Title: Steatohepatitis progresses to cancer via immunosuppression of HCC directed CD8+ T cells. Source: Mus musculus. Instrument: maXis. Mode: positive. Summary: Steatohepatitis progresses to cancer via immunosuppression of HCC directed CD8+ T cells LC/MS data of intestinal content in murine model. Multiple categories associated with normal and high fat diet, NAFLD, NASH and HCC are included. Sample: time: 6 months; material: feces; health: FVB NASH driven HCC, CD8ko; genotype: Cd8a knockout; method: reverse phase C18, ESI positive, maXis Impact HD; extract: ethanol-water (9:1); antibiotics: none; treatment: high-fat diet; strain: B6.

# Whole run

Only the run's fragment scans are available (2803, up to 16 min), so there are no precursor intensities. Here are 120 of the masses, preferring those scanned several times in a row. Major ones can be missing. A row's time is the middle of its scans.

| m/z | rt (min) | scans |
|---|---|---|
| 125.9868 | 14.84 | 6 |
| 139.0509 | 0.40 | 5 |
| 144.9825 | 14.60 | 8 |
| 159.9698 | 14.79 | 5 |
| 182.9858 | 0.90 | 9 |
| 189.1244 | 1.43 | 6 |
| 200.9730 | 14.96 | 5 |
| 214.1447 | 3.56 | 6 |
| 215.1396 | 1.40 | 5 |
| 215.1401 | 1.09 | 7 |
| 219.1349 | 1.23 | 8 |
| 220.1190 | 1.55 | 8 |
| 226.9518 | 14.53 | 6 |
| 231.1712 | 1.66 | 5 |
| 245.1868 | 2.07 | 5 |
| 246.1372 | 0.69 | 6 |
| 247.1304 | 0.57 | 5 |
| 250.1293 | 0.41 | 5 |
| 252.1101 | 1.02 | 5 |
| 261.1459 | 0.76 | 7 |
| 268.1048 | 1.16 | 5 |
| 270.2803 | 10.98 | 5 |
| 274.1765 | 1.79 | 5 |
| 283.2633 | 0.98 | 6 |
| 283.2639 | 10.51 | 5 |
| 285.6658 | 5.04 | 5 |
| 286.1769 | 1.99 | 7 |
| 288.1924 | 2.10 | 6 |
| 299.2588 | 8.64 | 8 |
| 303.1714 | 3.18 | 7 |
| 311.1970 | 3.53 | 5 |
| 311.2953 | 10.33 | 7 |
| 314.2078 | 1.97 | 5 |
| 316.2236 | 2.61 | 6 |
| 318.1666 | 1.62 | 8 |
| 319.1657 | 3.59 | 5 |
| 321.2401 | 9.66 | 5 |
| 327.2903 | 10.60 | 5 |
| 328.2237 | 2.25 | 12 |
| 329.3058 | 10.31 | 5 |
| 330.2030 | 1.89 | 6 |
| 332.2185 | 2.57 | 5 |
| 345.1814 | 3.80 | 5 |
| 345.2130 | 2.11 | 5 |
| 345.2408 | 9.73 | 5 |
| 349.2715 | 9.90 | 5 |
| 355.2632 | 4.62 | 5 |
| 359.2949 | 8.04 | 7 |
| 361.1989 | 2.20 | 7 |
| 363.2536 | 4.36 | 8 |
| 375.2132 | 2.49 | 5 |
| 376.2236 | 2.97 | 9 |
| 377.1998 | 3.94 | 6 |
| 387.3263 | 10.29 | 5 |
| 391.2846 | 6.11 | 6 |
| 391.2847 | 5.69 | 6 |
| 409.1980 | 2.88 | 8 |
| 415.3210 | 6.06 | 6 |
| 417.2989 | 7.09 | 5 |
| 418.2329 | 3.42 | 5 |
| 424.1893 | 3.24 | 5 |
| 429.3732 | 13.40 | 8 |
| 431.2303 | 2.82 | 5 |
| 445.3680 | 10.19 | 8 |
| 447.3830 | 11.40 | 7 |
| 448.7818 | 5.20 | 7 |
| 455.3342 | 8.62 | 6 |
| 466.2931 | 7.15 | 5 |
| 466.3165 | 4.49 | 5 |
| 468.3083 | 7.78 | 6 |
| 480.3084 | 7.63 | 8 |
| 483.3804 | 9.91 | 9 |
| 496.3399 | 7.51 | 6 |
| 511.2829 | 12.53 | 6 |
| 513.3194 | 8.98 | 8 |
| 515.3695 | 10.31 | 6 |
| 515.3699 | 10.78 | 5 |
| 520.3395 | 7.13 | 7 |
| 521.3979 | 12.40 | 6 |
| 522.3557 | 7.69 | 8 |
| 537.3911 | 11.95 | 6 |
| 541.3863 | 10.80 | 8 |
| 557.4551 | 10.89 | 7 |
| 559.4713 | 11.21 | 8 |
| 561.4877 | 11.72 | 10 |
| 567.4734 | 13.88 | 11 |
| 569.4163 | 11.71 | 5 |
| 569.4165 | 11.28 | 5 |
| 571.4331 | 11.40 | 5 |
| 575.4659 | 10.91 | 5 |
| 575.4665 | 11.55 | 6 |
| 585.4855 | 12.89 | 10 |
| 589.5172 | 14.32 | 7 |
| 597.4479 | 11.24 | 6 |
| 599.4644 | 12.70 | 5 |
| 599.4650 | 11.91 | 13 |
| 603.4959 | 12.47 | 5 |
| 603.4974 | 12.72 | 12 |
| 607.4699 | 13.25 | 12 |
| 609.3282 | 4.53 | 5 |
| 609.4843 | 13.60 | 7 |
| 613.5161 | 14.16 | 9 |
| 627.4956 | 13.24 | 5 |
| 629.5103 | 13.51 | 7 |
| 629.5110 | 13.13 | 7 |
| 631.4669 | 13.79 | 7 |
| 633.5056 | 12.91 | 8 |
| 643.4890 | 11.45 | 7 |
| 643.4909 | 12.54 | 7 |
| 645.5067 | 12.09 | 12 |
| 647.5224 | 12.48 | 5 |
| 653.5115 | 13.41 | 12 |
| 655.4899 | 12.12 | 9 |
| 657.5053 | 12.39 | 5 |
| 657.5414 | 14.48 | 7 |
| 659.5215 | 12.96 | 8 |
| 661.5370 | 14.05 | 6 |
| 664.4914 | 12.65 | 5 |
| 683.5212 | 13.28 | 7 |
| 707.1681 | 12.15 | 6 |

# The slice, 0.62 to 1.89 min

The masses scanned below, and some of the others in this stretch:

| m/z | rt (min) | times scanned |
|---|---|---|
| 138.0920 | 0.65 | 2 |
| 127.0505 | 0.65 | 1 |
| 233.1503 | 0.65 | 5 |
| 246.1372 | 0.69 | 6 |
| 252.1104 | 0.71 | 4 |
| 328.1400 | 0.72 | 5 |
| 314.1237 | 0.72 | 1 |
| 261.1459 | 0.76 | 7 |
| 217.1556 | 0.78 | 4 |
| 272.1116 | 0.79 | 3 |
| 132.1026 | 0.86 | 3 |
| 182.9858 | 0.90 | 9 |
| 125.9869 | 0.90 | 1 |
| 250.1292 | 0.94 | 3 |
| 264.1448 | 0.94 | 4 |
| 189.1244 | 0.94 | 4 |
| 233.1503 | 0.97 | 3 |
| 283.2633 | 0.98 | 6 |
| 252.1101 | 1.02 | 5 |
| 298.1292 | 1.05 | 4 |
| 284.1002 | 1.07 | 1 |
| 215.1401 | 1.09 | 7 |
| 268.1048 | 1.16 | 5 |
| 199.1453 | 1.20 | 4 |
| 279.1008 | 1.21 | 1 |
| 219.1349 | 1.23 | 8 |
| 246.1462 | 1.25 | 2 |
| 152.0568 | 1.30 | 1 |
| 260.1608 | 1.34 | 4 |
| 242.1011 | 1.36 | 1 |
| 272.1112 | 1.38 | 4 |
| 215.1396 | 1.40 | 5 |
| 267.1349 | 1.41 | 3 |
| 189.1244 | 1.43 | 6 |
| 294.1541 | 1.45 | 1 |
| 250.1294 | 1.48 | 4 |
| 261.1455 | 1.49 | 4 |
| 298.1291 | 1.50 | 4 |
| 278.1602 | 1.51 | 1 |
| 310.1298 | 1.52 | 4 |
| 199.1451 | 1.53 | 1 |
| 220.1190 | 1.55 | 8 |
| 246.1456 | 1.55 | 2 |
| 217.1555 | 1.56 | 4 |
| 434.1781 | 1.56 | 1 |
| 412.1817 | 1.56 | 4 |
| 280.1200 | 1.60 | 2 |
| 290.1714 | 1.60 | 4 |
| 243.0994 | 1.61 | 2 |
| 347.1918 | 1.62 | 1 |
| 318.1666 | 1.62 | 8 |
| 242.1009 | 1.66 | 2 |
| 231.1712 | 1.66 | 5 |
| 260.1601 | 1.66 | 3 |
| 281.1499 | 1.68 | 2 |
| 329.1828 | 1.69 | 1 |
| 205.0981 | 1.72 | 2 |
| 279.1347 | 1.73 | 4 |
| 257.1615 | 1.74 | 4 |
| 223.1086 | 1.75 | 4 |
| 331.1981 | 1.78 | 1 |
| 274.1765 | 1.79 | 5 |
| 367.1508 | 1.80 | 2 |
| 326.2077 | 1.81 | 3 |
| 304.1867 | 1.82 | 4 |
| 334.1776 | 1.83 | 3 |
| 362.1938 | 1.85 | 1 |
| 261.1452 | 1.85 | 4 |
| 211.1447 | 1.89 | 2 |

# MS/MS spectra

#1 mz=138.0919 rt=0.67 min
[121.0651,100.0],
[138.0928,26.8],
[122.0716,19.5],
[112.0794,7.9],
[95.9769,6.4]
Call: Composition C8H12NO+; not identified further.
Annotated peaks:
  121.0651 C8H9O+ (NH3 lost)
  138.0928 precursor

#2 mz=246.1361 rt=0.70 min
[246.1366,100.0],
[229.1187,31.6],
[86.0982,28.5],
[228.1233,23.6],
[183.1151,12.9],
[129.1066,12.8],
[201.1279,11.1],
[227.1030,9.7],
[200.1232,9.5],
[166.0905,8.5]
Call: Ion formula probably C11H20NO5+. A better scan would help confirm this.

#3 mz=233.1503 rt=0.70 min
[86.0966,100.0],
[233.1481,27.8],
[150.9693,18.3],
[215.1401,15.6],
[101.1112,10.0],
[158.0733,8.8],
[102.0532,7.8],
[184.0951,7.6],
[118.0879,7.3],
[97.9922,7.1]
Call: C10H21N2O4+; most likely C10H20N2O4 as [M+H]+. No structure assigned. Class: Carboxylic acids and derivatives.
Annotated peaks:
  86.0966 C5H12N+
  118.0879 C5H12NO2+
  215.1401 C10H19N2O3+ (H2O lost)
  233.1481 precursor

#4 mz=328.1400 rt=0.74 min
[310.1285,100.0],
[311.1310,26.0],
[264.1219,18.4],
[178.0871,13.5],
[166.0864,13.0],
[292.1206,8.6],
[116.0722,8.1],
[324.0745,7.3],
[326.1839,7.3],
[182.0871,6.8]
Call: Composition C15H22NO7+; not identified further.
Annotated peaks:
  116.0722 C5H10NO2+
  166.0864 C9H12NO2+
  178.0871 C10H12NO2+
  292.1206 C15H18NO5+ (2 H2O lost)
  310.1285 C15H20NO6+ (H2O lost)

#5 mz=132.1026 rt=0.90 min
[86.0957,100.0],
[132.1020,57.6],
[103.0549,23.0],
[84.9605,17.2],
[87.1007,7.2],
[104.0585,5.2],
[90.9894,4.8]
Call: Composition C6H14NO2+; not identified further. Possibly formed in the source.
Annotated peaks:
  86.0957 C5H12N+ (CH2O2 lost)
  132.1020 precursor

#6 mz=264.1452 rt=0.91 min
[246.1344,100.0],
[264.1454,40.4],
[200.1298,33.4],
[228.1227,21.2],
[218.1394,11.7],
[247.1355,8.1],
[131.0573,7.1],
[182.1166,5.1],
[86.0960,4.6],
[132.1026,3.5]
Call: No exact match. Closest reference: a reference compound, CC(C)CC(NC(C=O)C(O)C(O)C(O)CO)C(=O)O ([M+H]+ 294.1547), shifted by -30.0106 (-CH2O). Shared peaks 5, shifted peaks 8. So [M+H]+ of C11H21NO6. The formula is firmer than the structure.
Annotated peaks:
  86.0960 C5H12N+
  132.1026 C6H14NO2+
  182.1166 C10H16NO2+
  200.1298 C10H18NO3+ (CH2O2 + H2O lost)
  218.1394 C10H20NO4+ (CH2O2 lost)
  228.1227 C11H18NO4+ (2 H2O lost)
  246.1344 C11H20NO5+ (H2O lost)
  264.1454 precursor

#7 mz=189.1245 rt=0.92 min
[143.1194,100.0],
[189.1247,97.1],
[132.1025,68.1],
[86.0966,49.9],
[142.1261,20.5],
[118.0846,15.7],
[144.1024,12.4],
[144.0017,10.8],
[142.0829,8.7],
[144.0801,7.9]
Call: C8H17N2O3+; most likely C8H16N2O3 as [M+H]+. No structure assigned. Class: Carboxylic acids and derivatives.
Candidates for C8H16N2O3 [M+H]+, with the chance of each:
  Gly-Ile, CCC(C)C(NC(=O)CN)C(=O)O: 17%
  other: 83%
Annotated peaks:
  86.0966 C5H12N+
  132.1025 C6H14NO2+ (C2H3NO lost)
  143.1194 C7H15N2O+ (CH2O2 lost)
  144.1024 C7H14NO2+ (CH3NO lost)
  189.1247 precursor

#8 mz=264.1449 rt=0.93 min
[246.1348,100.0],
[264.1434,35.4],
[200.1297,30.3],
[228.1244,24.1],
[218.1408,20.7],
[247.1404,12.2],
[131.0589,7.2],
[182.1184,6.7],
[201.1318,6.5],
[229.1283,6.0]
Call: C11H22NO6+; most likely C11H21NO6 as [M+H]+. No structure assigned. Class: Carboxylic acids and derivatives.
Candidates for C11H21NO6 [M+H]+, with the chance of each:
  CC(C)CC(NCC(=O)C(O)C(O)CO)C(=O)O: 19%
  CC(C)CC(NCC1(O)OCC(O)C1O)C(=O)O (in silico): 11%
  CCC(C)C(NCC(=O)C(O)C(O)CO)C(=O)O: 4%
  other: 66%
Annotated peaks:
  182.1184 C10H16NO2+
  200.1297 C10H18NO3+ (CH2O2 + H2O lost)
  218.1408 C10H20NO4+ (CH2O2 lost)
  228.1244 C11H18NO4+ (2 H2O lost)
  246.1348 C11H20NO5+ (H2O lost)
  264.1434 precursor

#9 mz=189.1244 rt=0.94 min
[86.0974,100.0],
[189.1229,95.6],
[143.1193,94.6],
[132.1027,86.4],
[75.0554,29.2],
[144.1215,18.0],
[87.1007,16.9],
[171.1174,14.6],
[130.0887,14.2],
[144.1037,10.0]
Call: C8H17N2O3+; most likely C8H16N2O3 as [M+H]+. No structure assigned.
Candidates for C8H16N2O3 [M+H]+, with the chance of each:
  Gly-Ile, CCC(C)C(NC(=O)CN)C(=O)O: 15%
  Gly-Leu, CC(C)CC(NC(=O)CN)C(=O)O: 12%
  other: 73%
Annotated peaks:
  75.0554 C2H7N2O+
  86.0974 C5H12N+
  132.1027 C6H14NO2+ (C2H3NO lost)
  143.1193 C7H15N2O+ (CH2O2 lost)
  144.1037 C7H14NO2+ (CH3NO lost)
  189.1229 precursor

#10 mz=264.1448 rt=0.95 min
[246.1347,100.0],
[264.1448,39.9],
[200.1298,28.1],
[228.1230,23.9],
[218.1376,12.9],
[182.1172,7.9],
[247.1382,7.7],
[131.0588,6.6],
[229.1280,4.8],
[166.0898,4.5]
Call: C11H22NO6+; most likely C11H21NO6 as [M+H]+. No structure assigned.
Candidates for C11H21NO6 [M+H]+, with the chance of each:
  CC(C)CC(NCC(=O)C(O)C(O)CO)C(=O)O: 19%
  CC(C)CC(NCC1(O)OCC(O)C1O)C(=O)O (in silico): 11%
  CCC(C)C(NCC(=O)C(O)C(O)CO)C(=O)O: 4%
  other: 66%
Annotated peaks:
  182.1172 C10H16NO2+
  200.1298 C10H18NO3+ (CH2O2 + H2O lost)
  218.1376 C10H20NO4+ (CH2O2 lost)
  228.1230 C11H18NO4+ (2 H2O lost)
  246.1347 C11H20NO5+ (H2O lost)
  264.1448 precursor

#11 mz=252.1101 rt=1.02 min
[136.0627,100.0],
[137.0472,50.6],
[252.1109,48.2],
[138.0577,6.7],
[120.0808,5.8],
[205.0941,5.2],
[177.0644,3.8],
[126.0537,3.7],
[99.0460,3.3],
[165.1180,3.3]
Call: C10H14N5O3+; most likely C10H13N5O3 as [M+H]+. No structure assigned.
Candidates for C10H13N5O3 [M+H]+, with the chance of each:
  cordycepin, Nc1ncnc2c1ncn2C1OC(CO)CC1O: 10%
  5'-deoxyadenosine, CC1OC(n2cnc3c(N)ncnc32)C(O)C1O: 4%
  4-(6-aminopurin-9-yl)cyclopentane-1,2,3-triol, Nc1ncnc2c1ncn2C1CC(O)C(O)C1O: 3%
  other: 83%
Annotated peaks:
  120.0808 C8H10N+
  136.0627 C5H6N5+
  137.0472 C5H5N4O+
  252.1109 precursor

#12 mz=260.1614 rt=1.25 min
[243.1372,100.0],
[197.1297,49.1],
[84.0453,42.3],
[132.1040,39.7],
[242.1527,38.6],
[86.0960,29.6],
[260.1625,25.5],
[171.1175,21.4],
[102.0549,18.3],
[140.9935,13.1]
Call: C11H22N3O4+; most likely C11H21N3O4 as [M+H]+. No structure assigned. Class: Carboxylic acids and derivatives.
Candidates for C11H21N3O4 [M+H]+, with the chance of each:
  Gln-Leu, CC(C)CC(NC(=O)C(N)CCC(N)=O)C(=O)O: 7%
  Gln-Ile, CCC(C)C(NC(=O)C(N)CCC(N)=O)C(=O)O: 3%
  other: 90%
Annotated peaks:
  84.0453 C4H6NO+
  86.0960 C5H12N+
  102.0549 C4H8NO2+
  132.1040 C6H14NO2+
  197.1297 C10H17N2O2+ (CH5NO2 lost)
  242.1527 C11H20N3O3+ (H2O lost)
  243.1372 C11H19N2O4+ (NH3 lost)
  260.1625 precursor

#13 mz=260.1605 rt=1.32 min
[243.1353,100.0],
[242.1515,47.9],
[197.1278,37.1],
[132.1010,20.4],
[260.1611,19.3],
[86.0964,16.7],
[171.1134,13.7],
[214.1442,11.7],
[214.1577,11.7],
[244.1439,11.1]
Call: C11H22N3O4+; most likely C11H21N3O4 as [M+H]+. No structure assigned. Class: Carboxylic acids and derivatives.
Candidates for C11H21N3O4 [M+H]+, with the chance of each:
  Gln-Leu, CC(C)CC(NC(=O)C(N)CCC(N)=O)C(=O)O: 7%
  Gln-Ile, CCC(C)C(NC(=O)C(N)CCC(N)=O)C(=O)O: 6%
  other: 87%
Annotated peaks:
  86.0964 C5H12N+
  132.1010 C6H14NO2+
  171.1134 C8H15N2O2+ (C3H7NO2 lost)
  197.1278 C10H17N2O2+ (CH5NO2 lost)
  214.1577 C10H20N3O2+ (CH2O2 lost)
  242.1515 C11H20N3O3+ (H2O lost)
  243.1353 C11H19N2O4+ (NH3 lost)
  260.1611 precursor

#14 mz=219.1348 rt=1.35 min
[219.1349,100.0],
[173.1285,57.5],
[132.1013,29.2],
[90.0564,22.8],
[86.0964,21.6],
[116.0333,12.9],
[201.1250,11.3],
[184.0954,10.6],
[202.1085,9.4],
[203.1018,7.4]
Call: C9H19N2O4+; most likely C9H18N2O4 as [M+H]+. No structure assigned. Class: Carboxylic acids and derivatives.
Candidates for C9H18N2O4 [M+H]+, with the chance of each:
  CC(C)CC(NC(=O)C(O)CN)C(=O)O: 21%
  Serylleucine, CC(C)CC(NC(=O)C(N)CO)C(=O)O: 12%
  other: 67%
Annotated peaks:
  86.0964 C5H12N+
  90.0564 C3H8NO2+
  116.0333 C4H6NO3+
  132.1013 C6H14NO2+ (C3H5NO2 lost)
  173.1285 C8H17N2O2+ (CH2O2 lost)
  201.1250 C9H17N2O3+ (H2O lost)
  202.1085 C9H16NO4+ (NH3 lost)
  203.1018 C8H15N2O4+ (CH4 lost)
  219.1349 precursor

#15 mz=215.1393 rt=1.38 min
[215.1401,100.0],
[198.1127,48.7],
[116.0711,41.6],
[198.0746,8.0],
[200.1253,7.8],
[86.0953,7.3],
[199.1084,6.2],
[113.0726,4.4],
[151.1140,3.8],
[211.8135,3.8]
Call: C10H19N2O3+; most likely C10H18N2O3 as [M+H]+. No structure assigned. Class: Carboxylic acids and derivatives.
Annotated peaks:
  86.0953 C5H12N+
  113.0726 C5H9N2O+
  116.0711 C5H10NO2+ (C5H9NO lost)
  198.1127 C10H16NO3+ (NH3 lost)
  199.1084 C9H15N2O3+ (CH4 lost)
  215.1401 precursor

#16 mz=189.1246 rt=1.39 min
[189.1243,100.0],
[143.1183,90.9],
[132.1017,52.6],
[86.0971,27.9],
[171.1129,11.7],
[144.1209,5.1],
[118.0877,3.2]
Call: Composition C8H17N2O3+; not identified further. Class: Carboxylic acids and derivatives.
Annotated peaks:
  86.0971 C5H12N+
  132.1017 C6H14NO2+ (C2H3NO lost)
  143.1183 C7H15N2O+ (CH2O2 lost)
  171.1129 C8H15N2O2+ (H2O lost)
  189.1243 precursor

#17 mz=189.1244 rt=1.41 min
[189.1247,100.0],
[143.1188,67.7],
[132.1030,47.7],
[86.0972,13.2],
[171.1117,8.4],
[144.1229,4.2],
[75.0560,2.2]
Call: Composition C8H17N2O3+; not identified further. Class: Carboxylic acids and derivatives.
Annotated peaks:
  86.0972 C5H12N+
  132.1030 C6H14NO2+ (C2H3NO lost)
  143.1188 C7H15N2O+ (CH2O2 lost)
  189.1247 precursor

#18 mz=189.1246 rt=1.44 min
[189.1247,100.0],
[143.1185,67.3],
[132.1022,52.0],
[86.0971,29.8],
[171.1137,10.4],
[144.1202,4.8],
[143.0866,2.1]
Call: C8H17N2O3+; most likely C8H16N2O3 as [M+H]+. No structure assigned.
Candidates for C8H16N2O3 [M+H]+, with the chance of each:
  Gly-Ile, CCC(C)C(NC(=O)CN)C(=O)O: 17%
  other: 83%
Annotated peaks:
  86.0971 C5H12N+
  132.1022 C6H14NO2+ (C2H3NO lost)
  143.1185 C7H15N2O+ (CH2O2 lost)
  171.1137 C8H15N2O2+ (H2O lost)
  189.1247 precursor

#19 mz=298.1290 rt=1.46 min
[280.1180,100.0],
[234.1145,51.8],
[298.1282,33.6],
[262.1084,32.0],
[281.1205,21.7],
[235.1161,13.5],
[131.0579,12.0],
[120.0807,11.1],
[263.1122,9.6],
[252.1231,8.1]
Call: C14H20NO6+; most likely C14H19NO6 as [M+H]+. No structure assigned. Class: Carboxylic acids and derivatives.
Candidates for C14H19NO6 [M+H]+, with the chance of each:
  O=C(O)C(Cc1ccccc1)NCC1(O)OCC(O)C1O: 24%
  O=C(O)C(Cc1ccccc1)NCC(=O)C(O)C(O)CO: 19%
  other: 57%
Annotated peaks:
  120.0807 C8H10N+
  234.1145 C13H16NO3+ (CH2O2 + H2O lost)
  252.1231 C13H18NO4+ (CH2O2 lost)
  262.1084 C14H16NO4+ (2 H2O lost)
  280.1180 C14H18NO5+ (H2O lost)
  298.1282 precursor

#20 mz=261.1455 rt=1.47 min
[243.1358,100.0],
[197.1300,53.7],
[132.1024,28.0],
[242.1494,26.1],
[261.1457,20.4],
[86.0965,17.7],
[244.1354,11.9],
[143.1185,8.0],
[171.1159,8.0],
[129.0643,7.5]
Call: C11H21N2O5+; most likely C11H20N2O5 as [M+H]+. No structure assigned.
Candidates for C11H20N2O5 [M+H]+, with the chance of each:
  Glu-Leu, CC(C)CC(NC(=O)C(N)CCC(=O)O)C(=O)O: 17%
  glutamylisoleucine, CCC(C)C(NC(=O)C(N)CCC(=O)O)C(=O)O: 14%
  gamma-Glutamylleucine, CC(C)CC(NC(=O)CCC(N)C(=O)O)C(=O)O: 5%
  other: 64%
Annotated peaks:
  86.0965 C5H12N+
  132.1024 C6H14NO2+
  143.1185 C7H15N2O+
  197.1300 C10H17N2O2+ (CH2O2 + H2O lost)
  243.1358 C11H19N2O4+ (H2O lost)
  261.1457 precursor

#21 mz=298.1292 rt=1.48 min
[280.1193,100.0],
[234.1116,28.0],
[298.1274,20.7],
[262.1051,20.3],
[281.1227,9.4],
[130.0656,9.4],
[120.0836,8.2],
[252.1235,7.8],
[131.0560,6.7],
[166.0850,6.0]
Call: C14H20NO6+; most likely C14H19NO6 as [M+H]+. No structure assigned. Class: Carboxylic acids and derivatives.
Candidates for C14H19NO6 [M+H]+, with the chance of each:
  O=C(O)C(Cc1ccccc1)NCC1(O)OCC(O)C1O: 24%
  O=C(O)C(Cc1ccccc1)NCC(=O)C(O)C(O)CO: 19%
  other: 57%
Annotated peaks:
  130.0656 C9H8N+
  234.1116 C13H16NO3+ (CH2O2 + H2O lost)
  252.1235 C13H18NO4+ (CH2O2 lost)
  280.1193 C14H18NO5+ (H2O lost)
  298.1274 precursor

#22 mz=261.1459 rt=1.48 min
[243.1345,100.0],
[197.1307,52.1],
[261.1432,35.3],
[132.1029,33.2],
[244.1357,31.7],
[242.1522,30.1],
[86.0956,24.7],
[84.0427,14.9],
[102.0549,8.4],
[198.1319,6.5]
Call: C11H21N2O5+; most likely C11H20N2O5 as [M+H]+. No structure assigned. Class: Carboxylic acids and derivatives.
Candidates for C11H20N2O5 [M+H]+, with the chance of each:
  Glu-Leu, CC(C)CC(NC(=O)C(N)CCC(=O)O)C(=O)O: 17%
  glutamylisoleucine, CCC(C)C(NC(=O)C(N)CCC(=O)O)C(=O)O: 14%
  gamma-Glutamylleucine, CC(C)CC(NC(=O)CCC(N)C(=O)O)C(=O)O: 5%
  other: 64%
Annotated peaks:
  86.0956 C5H12N+
  102.0549 C4H8NO2+
  132.1029 C6H14NO2+
  197.1307 C10H17N2O2+ (CH2O2 + H2O lost)
  243.1345 C11H19N2O4+ (H2O lost)
  261.1432 precursor

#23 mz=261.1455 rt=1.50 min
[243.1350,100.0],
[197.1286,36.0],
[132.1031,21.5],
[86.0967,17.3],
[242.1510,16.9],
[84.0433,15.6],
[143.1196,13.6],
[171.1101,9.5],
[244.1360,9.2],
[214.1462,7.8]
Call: C11H21N2O5+; most likely C11H20N2O5 as [M+H]+. No structure assigned. Class: Carboxylic acids and derivatives.
Candidates for C11H20N2O5 [M+H]+, with the chance of each:
  Glu-Leu, CC(C)CC(NC(=O)C(N)CCC(=O)O)C(=O)O: 17%
  glutamylisoleucine, CCC(C)C(NC(=O)C(N)CCC(=O)O)C(=O)O: 14%
  gamma-Glutamylleucine, CC(C)CC(NC(=O)CCC(N)C(=O)O)C(=O)O: 5%
  other: 64%
Annotated peaks:
  84.0433 C4H6NO+
  86.0967 C5H12N+
  132.1031 C6H14NO2+
  143.1196 C7H15N2O+
  197.1286 C10H17N2O2+ (CH2O2 + H2O lost)
  243.1350 C11H19N2O4+ (H2O lost)

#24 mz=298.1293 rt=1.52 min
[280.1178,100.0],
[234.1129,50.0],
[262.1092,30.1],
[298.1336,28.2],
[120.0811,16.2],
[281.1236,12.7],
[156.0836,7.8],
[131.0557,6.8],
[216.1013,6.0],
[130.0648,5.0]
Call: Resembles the [M+H]+ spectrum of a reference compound (O=CC(NC(Cc1ccccc1)C(=O)O)C(O)C(O)C(O)CO, m/z 328.1391); the precursor differs by -CH2O. (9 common, 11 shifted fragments) That gives C14H19NO6 ([M+H]+). The formula is firmer than the structure.
Annotated peaks:
  120.0811 C8H10N+
  130.0648 C9H8N+
  216.1013 C13H14NO2+
  234.1129 C13H16NO3+ (CH2O2 + H2O lost)
  262.1092 C14H16NO4+ (2 H2O lost)
  280.1178 C14H18NO5+ (H2O lost)

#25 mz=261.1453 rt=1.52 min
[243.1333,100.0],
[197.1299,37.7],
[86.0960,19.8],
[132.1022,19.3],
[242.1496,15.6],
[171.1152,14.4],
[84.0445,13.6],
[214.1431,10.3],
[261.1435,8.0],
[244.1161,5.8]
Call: C11H21N2O5+; most likely C11H20N2O5 as [M+H]+. No structure assigned. Class: Carboxylic acids and derivatives.
Candidates for C11H20N2O5 [M+H]+, with the chance of each:
  Glu-Leu, CC(C)CC(NC(=O)C(N)CCC(=O)O)C(=O)O: 17%
  glutamylisoleucine, CCC(C)C(NC(=O)C(N)CCC(=O)O)C(=O)O: 14%
  gamma-Glutamylleucine, CC(C)CC(NC(=O)CCC(N)C(=O)O)C(=O)O: 5%
  other: 64%
Annotated peaks:
  84.0445 C4H6NO+
  86.0960 C5H12N+
  132.1022 C6H14NO2+
  171.1152 C8H15N2O2+ (C3H6O3 lost)
  197.1299 C10H17N2O2+ (CH2O2 + H2O lost)
  243.1333 C11H19N2O4+ (H2O lost)
  261.1435 precursor

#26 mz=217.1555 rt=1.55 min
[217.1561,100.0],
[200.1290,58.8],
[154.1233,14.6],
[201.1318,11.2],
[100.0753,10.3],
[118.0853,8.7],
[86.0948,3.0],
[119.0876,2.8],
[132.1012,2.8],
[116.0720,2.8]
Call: C10H21N2O3+; most likely C10H20N2O3 as [M+H]+. No structure assigned. Class: Carboxylic acids and derivatives.
Candidates for C10H20N2O3 [M+H]+, with the chance of each:
  2-(5-aminopentanoylamino)-3-methylbutanoic acid, CC(C)C(NC(=O)CCCCN)C(=O)O: 14%
  other: 86%
Annotated peaks:
  100.0753 C5H10NO+
  116.0720 C5H10NO2+
  118.0853 C5H12NO2+ (C5H9NO lost)
  132.1012 C6H14NO2+ (C4H7NO lost)
  154.1233 C9H16NO+ (CH5NO2 lost)
  200.1290 C10H18NO3+ (NH3 lost)
  217.1561 precursor

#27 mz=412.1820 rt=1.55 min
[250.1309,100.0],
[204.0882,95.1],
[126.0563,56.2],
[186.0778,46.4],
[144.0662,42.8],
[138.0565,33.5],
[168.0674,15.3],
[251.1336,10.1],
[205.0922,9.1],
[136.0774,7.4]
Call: C16H30NO11+; most likely C16H29NO11 as [M+H]+. No structure assigned. Class: Organooxygen compounds.
Candidates for C16H29NO11 [M+H]+, with the chance of each:
  CCOC1OC(CO)C(O)C(OC2OC(CO)C(O)C(O)C2O)C1NC(C)=O (in silico): 16%
  CCOC1OC(CO)C(O)C(OC2OC(CO)C(O)C(O)C2NC(C)=O)C1O: 3%
  other: 81%
Annotated peaks:
  126.0563 C6H8NO2+
  136.0774 C8H10NO+
  138.0565 C7H8NO2+
  144.0662 C6H10NO3+
  168.0674 C8H10NO3+
  186.0778 C8H12NO4+
  204.0882 C8H14NO5+
  250.1309 C10H20NO6+

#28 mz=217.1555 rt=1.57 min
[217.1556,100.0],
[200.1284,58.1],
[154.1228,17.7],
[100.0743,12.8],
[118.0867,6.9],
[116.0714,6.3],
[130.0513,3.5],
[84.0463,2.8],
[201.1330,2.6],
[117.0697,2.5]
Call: Composition C10H21N2O3+; not identified further. Class: Carboxylic acids and derivatives.
Annotated peaks:
  84.0463 C4H6NO+
  116.0714 C5H10NO2+
  117.0697 C9H9+
  118.0867 C5H12NO2+ (C5H9NO lost)
  130.0513 C5H8NO3+ (C5H13N lost)
  154.1228 C9H16NO+ (CH5NO2 lost)
  200.1284 C10H18NO3+ (NH3 lost)
  217.1556 precursor

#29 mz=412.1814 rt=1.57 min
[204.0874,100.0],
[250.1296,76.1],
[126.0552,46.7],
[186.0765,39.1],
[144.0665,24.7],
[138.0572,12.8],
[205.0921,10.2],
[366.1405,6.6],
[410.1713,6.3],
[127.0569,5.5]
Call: C16H30NO11+; most likely C16H29NO11 as [M+H]+. No structure assigned. Class: Organooxygen compounds.
Candidates for C16H29NO11 [M+H]+, with the chance of each:
  CCOC1OC(CO)C(O)C(OC2OC(CO)C(O)C(O)C2O)C1NC(C)=O (in silico): 16%
  CCOC1OC(CO)C(O)C(OC2OC(CO)C(O)C(O)C2NC(C)=O)C1O: 3%
  other: 81%
Annotated peaks:
  126.0552 C6H8NO2+
  138.0572 C7H8NO2+
  144.0665 C6H10NO3+
  186.0765 C8H12NO4+
  204.0874 C8H14NO5+
  250.1296 C10H20NO6+
  366.1405 C14H24NO10+ (C2H6O lost)

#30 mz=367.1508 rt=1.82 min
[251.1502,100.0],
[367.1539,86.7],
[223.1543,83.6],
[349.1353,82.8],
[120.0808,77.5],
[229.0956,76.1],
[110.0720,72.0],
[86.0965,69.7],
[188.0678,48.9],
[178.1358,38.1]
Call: Composition C17H23N2O7+; not identified further. A better scan would help confirm this.
Annotated peaks:
  86.0965 C5H12N+
  120.0808 C8H10N+
  367.1539 precursor

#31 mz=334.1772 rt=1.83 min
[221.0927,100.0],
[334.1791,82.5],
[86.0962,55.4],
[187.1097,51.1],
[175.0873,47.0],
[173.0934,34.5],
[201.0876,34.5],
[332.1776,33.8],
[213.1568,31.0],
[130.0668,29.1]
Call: C17H24N3O4+; most likely C17H23N3O4 as [M+H]+. No structure assigned. A better scan would help confirm this.
Annotated peaks:
  86.0962 C5H12N+
  130.0668 C9H8N+
  173.0934 C7H13N2O3+
  175.0873 C10H11N2O+
  187.1097 C8H15N2O3+
  201.0876 C8H13N2O4+
  221.0927 C11H13N2O3+
  334.1791 precursor

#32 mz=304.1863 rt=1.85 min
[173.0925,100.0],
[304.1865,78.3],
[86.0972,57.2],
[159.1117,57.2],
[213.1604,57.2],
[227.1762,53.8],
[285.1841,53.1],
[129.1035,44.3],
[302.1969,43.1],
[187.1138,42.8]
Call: C13H26N3O5+; most likely C13H25N3O5 as [M+H]+. No structure assigned. A better scan would help confirm this.
Candidates for C13H25N3O5 [M+H]+, with the chance of each:
  Thr-Ala-Leu, CC(C)CC(NC(=O)C(C)NC(=O)C(N)C(C)O)C(=O)O: 11%
  Thr-Ala-Ile, CCC(C)C(NC(=O)C(C)NC(=O)C(N)C(C)O)C(=O)O: 7%
  Ala-Thr-Leu, CC(C)CC(NC(=O)C(NC(=O)C(C)N)C(C)O)C(=O)O: 3%
  other: 79%
Annotated peaks:
  86.0972 C5H12N+
  129.1035 C6H13N2O+
  173.0925 C7H13N2O3+
  213.1604 C11H21N2O2+ (C2H5NO3 lost)
  227.1762 C12H23N2O2+ (CH3NO3 lost)
  304.1865 precursor

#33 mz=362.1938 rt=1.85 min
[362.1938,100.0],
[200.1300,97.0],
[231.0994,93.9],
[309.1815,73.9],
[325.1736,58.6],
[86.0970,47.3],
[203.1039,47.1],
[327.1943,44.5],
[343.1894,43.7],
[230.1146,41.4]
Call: C15H28N3O7+; most likely C15H27N3O7 as [M+H]+. No structure assigned.
Annotated peaks:
  86.0970 C5H12N+
  200.1300 C10H18NO3+
  203.1039 C8H15N2O4+
  230.1146 C9H16N3O4+
  231.0994 C9H15N2O5+
  362.1938 precursor

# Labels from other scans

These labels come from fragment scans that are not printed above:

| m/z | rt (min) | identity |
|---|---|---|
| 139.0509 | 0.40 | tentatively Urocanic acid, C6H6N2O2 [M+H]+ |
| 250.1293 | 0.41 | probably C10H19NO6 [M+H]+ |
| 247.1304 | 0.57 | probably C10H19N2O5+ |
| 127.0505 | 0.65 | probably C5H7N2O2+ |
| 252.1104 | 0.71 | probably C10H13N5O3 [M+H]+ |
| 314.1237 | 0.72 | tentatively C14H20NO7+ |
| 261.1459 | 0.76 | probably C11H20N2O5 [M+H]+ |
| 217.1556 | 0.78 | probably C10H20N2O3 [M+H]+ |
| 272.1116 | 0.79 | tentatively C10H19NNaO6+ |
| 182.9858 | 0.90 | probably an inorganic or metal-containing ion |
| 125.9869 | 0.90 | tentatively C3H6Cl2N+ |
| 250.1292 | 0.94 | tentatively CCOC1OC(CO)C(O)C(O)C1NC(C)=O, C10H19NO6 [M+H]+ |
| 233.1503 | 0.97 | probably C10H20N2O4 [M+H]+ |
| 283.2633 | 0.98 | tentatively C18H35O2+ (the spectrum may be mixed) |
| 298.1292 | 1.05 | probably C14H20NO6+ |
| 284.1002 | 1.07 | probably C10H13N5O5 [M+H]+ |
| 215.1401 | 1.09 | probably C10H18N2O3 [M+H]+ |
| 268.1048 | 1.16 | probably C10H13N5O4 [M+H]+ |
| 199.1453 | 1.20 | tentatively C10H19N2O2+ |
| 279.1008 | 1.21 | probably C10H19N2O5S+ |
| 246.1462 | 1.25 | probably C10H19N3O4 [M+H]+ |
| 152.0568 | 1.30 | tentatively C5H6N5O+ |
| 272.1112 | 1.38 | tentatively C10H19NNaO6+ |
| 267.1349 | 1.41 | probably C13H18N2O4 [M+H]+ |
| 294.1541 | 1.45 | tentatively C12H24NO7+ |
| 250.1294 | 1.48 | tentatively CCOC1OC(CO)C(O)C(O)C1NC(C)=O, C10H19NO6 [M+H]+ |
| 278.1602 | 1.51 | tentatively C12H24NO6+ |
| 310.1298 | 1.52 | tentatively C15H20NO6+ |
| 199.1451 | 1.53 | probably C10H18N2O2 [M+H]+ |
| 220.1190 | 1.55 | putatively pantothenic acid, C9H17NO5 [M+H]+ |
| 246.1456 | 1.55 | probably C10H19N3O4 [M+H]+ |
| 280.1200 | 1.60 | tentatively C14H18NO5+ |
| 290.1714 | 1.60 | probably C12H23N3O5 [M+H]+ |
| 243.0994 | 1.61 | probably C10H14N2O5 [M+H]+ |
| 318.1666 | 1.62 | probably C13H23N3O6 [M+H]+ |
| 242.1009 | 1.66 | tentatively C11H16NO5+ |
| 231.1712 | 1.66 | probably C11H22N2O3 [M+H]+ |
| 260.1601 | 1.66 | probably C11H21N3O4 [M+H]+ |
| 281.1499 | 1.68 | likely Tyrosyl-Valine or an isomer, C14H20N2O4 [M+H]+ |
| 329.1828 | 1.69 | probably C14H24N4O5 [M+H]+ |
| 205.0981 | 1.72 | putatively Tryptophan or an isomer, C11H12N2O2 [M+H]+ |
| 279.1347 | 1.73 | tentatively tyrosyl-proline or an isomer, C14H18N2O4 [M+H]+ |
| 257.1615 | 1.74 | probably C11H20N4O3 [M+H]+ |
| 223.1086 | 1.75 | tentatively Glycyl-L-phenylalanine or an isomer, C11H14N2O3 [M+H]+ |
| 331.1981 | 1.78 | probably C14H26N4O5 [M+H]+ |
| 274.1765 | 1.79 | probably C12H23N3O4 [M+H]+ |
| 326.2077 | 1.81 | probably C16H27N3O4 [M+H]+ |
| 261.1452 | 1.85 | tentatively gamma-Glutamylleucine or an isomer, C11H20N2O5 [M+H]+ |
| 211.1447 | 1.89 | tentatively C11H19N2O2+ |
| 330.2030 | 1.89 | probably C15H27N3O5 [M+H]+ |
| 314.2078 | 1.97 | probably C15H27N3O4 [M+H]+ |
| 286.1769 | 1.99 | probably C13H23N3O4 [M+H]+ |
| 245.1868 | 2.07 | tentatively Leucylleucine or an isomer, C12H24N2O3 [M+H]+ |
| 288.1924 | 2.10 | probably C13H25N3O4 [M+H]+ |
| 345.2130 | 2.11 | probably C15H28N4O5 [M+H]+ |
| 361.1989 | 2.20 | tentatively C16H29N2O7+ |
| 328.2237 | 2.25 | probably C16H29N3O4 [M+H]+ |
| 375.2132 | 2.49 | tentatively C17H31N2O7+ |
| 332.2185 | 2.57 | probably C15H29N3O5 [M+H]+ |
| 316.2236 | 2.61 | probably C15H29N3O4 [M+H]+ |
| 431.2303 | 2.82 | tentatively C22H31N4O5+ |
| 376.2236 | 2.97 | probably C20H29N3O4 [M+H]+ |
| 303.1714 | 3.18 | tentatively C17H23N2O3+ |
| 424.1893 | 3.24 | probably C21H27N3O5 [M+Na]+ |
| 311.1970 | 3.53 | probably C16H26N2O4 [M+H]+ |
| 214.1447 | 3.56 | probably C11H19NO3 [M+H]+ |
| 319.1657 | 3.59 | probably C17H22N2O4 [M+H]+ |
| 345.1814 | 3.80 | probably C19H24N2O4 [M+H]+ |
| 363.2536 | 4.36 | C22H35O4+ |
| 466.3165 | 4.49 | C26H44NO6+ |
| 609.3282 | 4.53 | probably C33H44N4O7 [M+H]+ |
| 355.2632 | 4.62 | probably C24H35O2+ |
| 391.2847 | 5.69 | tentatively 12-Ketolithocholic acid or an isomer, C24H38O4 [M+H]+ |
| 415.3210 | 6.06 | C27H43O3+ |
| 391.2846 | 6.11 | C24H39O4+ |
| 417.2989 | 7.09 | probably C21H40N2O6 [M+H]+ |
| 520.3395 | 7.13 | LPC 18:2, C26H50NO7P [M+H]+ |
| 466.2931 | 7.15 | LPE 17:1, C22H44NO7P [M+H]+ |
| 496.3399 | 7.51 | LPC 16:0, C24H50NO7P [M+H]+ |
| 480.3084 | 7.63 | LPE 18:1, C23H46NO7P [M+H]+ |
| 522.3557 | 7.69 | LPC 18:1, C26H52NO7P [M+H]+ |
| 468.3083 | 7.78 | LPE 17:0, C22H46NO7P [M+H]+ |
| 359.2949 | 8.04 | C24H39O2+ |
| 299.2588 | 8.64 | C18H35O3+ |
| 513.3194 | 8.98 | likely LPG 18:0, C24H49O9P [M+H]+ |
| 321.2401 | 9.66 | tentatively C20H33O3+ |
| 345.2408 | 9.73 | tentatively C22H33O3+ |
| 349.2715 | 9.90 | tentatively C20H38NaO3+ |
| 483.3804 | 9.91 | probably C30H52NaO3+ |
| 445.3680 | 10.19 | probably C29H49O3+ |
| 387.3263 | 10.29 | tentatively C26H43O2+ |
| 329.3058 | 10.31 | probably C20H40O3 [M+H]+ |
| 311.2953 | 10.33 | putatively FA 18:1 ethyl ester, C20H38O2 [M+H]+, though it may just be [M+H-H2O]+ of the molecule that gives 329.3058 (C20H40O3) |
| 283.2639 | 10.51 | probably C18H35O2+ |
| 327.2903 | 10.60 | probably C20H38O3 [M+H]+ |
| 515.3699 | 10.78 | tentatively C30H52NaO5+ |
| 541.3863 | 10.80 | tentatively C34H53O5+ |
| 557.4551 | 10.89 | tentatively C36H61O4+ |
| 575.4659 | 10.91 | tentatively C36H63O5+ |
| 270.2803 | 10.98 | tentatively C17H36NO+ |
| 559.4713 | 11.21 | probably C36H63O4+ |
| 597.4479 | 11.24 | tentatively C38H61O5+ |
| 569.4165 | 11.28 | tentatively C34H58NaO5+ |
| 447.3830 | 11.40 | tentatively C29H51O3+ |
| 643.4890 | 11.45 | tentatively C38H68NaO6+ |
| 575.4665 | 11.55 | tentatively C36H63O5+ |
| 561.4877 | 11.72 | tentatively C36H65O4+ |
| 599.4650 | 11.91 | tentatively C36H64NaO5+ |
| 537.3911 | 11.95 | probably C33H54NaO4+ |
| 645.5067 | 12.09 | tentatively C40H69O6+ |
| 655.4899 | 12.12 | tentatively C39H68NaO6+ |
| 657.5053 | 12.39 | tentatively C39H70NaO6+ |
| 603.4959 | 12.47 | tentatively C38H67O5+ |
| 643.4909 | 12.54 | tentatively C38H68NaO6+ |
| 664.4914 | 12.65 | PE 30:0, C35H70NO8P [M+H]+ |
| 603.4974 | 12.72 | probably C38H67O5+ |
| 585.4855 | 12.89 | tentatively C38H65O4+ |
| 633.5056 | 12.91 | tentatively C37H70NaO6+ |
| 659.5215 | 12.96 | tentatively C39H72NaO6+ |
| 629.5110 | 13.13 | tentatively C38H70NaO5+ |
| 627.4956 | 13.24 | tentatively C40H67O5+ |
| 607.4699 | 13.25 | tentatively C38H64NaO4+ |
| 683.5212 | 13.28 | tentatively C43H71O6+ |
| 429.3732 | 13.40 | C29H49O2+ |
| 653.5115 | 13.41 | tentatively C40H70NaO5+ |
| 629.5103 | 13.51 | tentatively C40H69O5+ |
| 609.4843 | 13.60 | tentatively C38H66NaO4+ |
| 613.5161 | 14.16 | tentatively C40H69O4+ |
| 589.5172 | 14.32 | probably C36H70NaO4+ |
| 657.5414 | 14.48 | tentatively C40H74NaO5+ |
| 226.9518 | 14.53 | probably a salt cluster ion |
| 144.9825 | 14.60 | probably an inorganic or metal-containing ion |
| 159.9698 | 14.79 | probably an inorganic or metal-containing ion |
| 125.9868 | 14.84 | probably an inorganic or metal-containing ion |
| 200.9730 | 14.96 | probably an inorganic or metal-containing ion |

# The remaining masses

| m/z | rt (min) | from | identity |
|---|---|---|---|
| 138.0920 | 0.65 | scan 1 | C8H12NO+ |
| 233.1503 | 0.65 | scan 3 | probably C10H20N2O4 [M+H]+ |
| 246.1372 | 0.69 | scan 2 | tentatively C11H20NO5+ |
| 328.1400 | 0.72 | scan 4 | C15H22NO7+ |
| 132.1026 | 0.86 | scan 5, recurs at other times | C6H14NO2+ (perhaps background, or a peak's tail) |
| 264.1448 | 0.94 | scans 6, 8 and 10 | probably C11H21NO6 [M+H]+ |
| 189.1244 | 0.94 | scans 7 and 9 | probably C8H16N2O3 [M+H]+ |
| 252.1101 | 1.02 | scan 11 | probably C10H13N5O3 [M+H]+ |
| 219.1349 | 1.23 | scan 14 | probably C9H18N2O4 [M+H]+ |
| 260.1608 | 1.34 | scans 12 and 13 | probably C11H21N3O4 [M+H]+ |
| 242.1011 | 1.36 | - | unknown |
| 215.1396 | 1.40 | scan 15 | probably C10H18N2O3 [M+H]+ |
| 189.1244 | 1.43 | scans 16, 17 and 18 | probably C8H16N2O3 [M+H]+ |
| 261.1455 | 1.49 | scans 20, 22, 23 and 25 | probably C11H20N2O5 [M+H]+ |
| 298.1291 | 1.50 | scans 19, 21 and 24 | probably C14H19NO6 [M+H]+ |
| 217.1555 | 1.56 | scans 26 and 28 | probably C10H20N2O3 [M+H]+ |
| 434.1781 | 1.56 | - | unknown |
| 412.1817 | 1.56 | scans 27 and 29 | probably C16H29NO11 [M+H]+ |
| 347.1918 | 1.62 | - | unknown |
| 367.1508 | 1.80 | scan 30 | probably C17H23N2O7+ |
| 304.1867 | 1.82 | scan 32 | probably C13H25N3O5 [M+H]+ |
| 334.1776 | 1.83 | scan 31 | probably C17H23N3O4 [M+H]+ |
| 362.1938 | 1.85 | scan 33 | probably C15H27N3O7 [M+H]+ |
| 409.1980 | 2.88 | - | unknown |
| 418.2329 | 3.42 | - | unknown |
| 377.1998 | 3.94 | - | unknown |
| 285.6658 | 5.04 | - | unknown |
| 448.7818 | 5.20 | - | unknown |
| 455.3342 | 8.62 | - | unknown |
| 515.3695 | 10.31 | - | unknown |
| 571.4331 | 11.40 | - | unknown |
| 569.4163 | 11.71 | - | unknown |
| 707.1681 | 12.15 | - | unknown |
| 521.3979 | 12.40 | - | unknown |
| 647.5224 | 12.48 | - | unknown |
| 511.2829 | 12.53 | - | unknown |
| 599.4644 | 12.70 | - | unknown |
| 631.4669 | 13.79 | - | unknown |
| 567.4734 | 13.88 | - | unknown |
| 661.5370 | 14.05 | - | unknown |